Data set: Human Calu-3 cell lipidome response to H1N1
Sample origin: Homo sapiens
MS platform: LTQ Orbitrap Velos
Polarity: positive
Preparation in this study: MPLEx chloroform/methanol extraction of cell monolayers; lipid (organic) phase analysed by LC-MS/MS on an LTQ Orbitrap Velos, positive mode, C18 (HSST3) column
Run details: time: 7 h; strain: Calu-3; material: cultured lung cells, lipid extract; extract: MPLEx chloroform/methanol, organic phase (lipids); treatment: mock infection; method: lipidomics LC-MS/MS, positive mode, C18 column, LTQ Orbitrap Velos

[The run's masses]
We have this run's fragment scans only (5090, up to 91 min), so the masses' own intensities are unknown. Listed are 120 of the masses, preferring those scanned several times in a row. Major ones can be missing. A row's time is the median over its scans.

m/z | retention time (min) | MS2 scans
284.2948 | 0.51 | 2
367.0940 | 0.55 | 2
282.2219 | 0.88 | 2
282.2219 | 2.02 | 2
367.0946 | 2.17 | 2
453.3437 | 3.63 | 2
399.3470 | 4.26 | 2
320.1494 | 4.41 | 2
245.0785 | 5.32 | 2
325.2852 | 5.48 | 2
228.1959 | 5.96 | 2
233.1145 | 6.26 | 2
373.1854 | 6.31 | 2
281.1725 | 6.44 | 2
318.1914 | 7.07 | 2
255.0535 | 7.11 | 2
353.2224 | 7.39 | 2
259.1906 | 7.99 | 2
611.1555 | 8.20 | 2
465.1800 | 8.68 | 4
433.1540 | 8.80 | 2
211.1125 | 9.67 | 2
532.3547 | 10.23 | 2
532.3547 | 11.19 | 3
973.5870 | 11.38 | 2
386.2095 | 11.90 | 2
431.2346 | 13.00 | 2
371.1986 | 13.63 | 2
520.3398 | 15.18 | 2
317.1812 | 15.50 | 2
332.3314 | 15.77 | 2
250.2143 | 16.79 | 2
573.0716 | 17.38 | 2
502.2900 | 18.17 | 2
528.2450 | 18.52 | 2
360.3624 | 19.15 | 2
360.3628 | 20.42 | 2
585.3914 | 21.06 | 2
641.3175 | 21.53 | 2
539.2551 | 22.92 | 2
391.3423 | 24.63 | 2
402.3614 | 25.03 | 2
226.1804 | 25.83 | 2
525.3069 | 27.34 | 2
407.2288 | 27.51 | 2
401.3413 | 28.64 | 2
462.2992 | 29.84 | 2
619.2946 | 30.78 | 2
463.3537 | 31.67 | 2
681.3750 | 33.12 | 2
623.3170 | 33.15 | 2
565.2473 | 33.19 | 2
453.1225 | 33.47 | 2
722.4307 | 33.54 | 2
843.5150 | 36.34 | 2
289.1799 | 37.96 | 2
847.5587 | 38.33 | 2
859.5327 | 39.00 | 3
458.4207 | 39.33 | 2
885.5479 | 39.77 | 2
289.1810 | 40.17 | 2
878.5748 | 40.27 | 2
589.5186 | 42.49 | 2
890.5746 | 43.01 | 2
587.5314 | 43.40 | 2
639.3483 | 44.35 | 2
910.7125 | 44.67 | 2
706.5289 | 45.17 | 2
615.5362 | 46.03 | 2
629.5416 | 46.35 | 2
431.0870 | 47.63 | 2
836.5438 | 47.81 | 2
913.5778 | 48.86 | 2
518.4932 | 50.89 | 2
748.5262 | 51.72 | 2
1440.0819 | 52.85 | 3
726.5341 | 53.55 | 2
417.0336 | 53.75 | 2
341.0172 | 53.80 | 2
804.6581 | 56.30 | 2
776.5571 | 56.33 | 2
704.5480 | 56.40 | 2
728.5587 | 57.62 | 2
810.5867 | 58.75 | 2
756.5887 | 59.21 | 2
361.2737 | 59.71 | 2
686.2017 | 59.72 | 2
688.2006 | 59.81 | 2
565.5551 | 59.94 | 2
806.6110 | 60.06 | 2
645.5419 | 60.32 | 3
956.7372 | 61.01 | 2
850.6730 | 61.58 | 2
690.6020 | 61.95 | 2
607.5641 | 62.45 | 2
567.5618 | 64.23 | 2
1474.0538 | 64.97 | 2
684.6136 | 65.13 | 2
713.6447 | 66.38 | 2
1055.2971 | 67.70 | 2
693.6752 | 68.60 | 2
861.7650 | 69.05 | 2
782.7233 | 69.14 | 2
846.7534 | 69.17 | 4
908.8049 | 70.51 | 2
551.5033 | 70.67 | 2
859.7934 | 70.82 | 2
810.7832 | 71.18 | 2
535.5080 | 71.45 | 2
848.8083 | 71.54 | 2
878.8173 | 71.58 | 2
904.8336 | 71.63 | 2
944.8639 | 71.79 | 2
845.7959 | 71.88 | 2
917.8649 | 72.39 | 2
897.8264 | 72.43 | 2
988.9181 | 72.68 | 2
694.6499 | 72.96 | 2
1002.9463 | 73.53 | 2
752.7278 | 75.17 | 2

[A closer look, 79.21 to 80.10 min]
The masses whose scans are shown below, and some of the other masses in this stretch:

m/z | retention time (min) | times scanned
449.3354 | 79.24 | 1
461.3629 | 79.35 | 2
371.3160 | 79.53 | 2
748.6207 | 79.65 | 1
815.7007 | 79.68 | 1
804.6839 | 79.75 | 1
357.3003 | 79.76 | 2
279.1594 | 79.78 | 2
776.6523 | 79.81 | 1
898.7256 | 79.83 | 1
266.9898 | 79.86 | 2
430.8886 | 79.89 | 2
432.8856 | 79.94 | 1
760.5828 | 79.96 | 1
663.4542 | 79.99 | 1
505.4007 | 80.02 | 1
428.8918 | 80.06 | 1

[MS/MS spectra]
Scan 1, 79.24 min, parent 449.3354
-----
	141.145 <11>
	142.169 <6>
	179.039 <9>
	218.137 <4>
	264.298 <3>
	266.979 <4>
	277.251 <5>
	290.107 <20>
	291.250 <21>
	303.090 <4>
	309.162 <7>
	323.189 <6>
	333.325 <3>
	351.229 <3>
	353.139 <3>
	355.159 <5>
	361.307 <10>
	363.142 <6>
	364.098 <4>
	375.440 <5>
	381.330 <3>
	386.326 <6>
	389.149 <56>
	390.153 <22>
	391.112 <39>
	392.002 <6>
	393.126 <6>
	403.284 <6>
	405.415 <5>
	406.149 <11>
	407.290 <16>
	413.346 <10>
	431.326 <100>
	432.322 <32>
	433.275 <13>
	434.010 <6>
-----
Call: Neutral losses: H2O to 431.326, C3H6 to 407.290. Formula: undetermined. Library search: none.

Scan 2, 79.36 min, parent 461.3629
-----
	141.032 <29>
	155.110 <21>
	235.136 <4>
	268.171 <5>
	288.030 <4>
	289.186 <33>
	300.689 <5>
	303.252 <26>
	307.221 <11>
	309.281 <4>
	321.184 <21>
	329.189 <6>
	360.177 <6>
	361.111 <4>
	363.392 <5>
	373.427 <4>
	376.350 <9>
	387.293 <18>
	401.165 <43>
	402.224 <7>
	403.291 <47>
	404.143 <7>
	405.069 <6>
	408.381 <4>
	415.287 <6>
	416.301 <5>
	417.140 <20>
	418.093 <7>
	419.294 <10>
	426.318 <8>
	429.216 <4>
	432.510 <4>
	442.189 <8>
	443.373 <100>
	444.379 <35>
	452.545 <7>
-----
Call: Best ion formula, uncertain: C29H49O4+. A better scan would help confirm this.

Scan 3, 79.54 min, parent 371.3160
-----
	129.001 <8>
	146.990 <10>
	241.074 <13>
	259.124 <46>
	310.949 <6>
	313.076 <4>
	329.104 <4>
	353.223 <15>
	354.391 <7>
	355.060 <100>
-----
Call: The ion is C22H43O4+. A better scan would help confirm this. Some main peaks are unassigned, so the spectrum may be mixed.

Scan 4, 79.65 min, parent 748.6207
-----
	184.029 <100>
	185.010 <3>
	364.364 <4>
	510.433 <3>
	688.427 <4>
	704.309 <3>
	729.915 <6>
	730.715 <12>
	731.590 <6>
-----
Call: Best ion formula, uncertain: C42H87NO7P+. A better scan would help confirm this.

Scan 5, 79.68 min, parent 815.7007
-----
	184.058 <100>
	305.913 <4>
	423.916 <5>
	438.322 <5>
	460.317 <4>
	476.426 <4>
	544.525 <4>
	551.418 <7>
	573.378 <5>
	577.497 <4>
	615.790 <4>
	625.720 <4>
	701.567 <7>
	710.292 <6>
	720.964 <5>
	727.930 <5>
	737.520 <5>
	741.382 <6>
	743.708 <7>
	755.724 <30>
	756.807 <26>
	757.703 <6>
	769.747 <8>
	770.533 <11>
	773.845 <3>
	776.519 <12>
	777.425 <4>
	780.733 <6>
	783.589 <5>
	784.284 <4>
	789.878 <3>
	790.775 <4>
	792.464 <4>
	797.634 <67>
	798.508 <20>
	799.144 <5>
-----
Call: Best ion formula, uncertain: C47H96N2O6P+.

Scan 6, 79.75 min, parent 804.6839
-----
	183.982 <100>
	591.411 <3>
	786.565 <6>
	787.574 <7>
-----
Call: Best ion formula, uncertain: C46H95NO7P+. A better scan would help confirm this. Some main peaks are unassigned, so the spectrum may be mixed.

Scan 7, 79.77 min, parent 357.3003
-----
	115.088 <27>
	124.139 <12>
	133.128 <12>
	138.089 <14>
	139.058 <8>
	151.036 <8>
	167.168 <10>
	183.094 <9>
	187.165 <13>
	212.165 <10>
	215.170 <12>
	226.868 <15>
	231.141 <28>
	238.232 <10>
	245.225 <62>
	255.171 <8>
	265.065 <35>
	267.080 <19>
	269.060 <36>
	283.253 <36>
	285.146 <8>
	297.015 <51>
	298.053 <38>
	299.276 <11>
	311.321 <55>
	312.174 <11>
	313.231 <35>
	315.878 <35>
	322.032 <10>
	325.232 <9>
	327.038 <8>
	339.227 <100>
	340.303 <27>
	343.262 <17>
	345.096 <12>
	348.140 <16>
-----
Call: Best ion formula, uncertain: C21H41O4+.

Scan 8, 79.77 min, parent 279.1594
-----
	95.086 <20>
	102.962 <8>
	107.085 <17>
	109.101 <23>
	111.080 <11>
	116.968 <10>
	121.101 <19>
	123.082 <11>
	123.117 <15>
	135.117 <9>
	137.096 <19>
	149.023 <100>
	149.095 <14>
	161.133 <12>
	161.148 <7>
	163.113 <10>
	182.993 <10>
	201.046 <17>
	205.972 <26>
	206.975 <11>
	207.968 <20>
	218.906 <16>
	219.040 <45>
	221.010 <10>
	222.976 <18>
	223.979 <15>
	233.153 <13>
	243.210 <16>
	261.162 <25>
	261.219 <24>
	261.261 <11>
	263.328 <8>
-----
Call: Likely formula C16H22O4 ([M+H]+, ion C16H23O4+).

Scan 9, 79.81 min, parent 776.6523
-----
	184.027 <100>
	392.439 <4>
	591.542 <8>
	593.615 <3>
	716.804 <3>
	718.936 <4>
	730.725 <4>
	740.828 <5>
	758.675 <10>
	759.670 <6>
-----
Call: Best ion formula, uncertain: C44H91NO7P+. A better scan would help confirm this.

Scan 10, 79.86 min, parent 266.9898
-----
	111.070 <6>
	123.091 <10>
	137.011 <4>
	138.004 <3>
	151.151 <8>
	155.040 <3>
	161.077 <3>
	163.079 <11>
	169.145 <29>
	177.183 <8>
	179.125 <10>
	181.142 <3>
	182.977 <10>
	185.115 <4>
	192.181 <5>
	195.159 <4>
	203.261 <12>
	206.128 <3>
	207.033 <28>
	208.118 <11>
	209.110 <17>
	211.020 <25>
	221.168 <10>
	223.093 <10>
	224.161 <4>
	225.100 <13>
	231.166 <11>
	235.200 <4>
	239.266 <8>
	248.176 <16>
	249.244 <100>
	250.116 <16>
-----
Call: Reads as inorganic or metal-containing ion. A better scan would help confirm this.

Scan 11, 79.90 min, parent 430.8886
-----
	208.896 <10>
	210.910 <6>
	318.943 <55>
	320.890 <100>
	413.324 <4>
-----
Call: Reads as inorganic or metal-containing ion.

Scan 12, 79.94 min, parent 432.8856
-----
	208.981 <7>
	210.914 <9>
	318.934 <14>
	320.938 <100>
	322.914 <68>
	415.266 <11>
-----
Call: Reads as inorganic or metal-containing ion. A better scan would help confirm this.

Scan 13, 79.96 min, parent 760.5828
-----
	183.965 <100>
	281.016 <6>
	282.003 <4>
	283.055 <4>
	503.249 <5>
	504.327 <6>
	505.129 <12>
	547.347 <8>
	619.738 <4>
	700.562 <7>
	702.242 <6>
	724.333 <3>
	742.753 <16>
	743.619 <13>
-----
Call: A weak lead: PC 34:1, C42H82NO8P, [M+H]+.
Fragment ions:
m/z 700.562 C40H79NO6P+ loss of C2H4O2
m/z 183.965 C2H3NO7P+

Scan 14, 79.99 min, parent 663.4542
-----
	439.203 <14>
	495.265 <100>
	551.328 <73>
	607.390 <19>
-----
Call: Likely Tris(2,4-di-tert-butylphenyl)phosphate, CC(C)(C)c1ccc(OP(=O)(Oc2ccc(C(C)(C)C)cc2C(C)(C)C)Oc2ccc(C(C)(C)C)cc2C(C)(C)C)c(C(C)(C)C)c1 (C42H63O4P, [M+H]+). Likely class: Organic phosphoric acids and derivatives.
Structure candidates for C42H63O4P [M+H]+, most likely first:
Tris(2,4-di-tert-butylphenyl)phosphate, CC(C)(C)c1ccc(OP(=O)(Oc2ccc(C(C)(C)C)cc2C(C)(C)C)Oc2ccc(C(C)(C)C)cc2C(C)(C)C)c(C(C)(C)C)c1: 0.80
tris(3,5-ditert-butylphenyl) phosphate, CC(C)(C)c1cc(OP(=O)(Oc2cc(C(C)(C)C)cc(C(C)(C)C)c2)Oc2cc(C(C)(C)C)cc(C(C)(C)C)c2)cc(C(C)(C)C)c1: 0.04
something else: 0.16
Fragment ions:
m/z 607.390 C38H56O4P+ loss of C4H8
m/z 551.328 C34H48O4P+
m/z 495.265 C30H40O4P+
m/z 439.203 C26H32O4P+

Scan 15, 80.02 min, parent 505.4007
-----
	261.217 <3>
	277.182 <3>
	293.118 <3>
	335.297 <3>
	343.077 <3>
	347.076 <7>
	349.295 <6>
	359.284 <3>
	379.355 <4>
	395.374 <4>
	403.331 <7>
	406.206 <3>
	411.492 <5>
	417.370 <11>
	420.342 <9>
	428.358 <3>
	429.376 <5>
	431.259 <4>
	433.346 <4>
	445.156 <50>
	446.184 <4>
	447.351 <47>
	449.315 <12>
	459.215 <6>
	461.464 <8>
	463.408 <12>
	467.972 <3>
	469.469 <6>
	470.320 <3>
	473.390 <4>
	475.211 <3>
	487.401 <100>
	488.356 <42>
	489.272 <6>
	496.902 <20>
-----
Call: Best ion formula, uncertain: C30H53N2O4+. A better scan would help confirm this. Some main peaks are unassigned, so the spectrum may be mixed.

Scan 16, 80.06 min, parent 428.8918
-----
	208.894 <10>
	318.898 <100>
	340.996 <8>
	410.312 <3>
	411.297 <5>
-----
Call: Reads as inorganic or metal-containing ion. A better scan would help confirm this.

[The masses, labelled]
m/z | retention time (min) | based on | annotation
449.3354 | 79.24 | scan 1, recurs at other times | unknown (perhaps background, or a peak's tail)
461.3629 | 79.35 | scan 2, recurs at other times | tentatively C29H49O4+ (perhaps background, or a peak's tail)
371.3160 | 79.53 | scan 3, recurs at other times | probably C22H43O4+ (the spectrum may be mixed) (perhaps background, or a peak's tail)
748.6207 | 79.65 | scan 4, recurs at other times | tentatively C42H87NO7P+ (perhaps background, or a peak's tail)
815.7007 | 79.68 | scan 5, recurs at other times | tentatively C47H96N2O6P+ (perhaps background, or a peak's tail)
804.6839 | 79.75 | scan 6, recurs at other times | tentatively C46H95NO7P+ (the spectrum may be mixed) (perhaps background, or a peak's tail)
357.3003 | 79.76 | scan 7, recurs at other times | tentatively C21H41O4+ (perhaps background, or a peak's tail)
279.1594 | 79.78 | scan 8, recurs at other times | probably C16H22O4 [M+H]+ (perhaps background, or a peak's tail)
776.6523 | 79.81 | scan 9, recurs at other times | tentatively C44H91NO7P+ (perhaps background, or a peak's tail)
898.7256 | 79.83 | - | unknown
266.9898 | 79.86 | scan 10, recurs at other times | probably an inorganic or metal-containing ion (perhaps background, or a peak's tail)
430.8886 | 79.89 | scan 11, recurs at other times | probably an inorganic or metal-containing ion (perhaps background, or a peak's tail)
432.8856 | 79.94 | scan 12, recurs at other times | probably an inorganic or metal-containing ion (perhaps background, or a peak's tail)
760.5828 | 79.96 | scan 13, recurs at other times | tentatively PC 34:1, C42H82NO8P [M+H]+ (perhaps background, or a peak's tail)
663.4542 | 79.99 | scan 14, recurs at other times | likely Tris(2,4-di-tert-butylphenyl)phosphate, C42H63O4P [M+H]+, usually a lab contaminant (perhaps background, or a peak's tail)
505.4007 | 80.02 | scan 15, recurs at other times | tentatively C30H53N2O4+ (the spectrum may be mixed) (perhaps background, or a peak's tail)
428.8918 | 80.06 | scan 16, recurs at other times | probably an inorganic or metal-containing ion (perhaps background, or a peak's tail)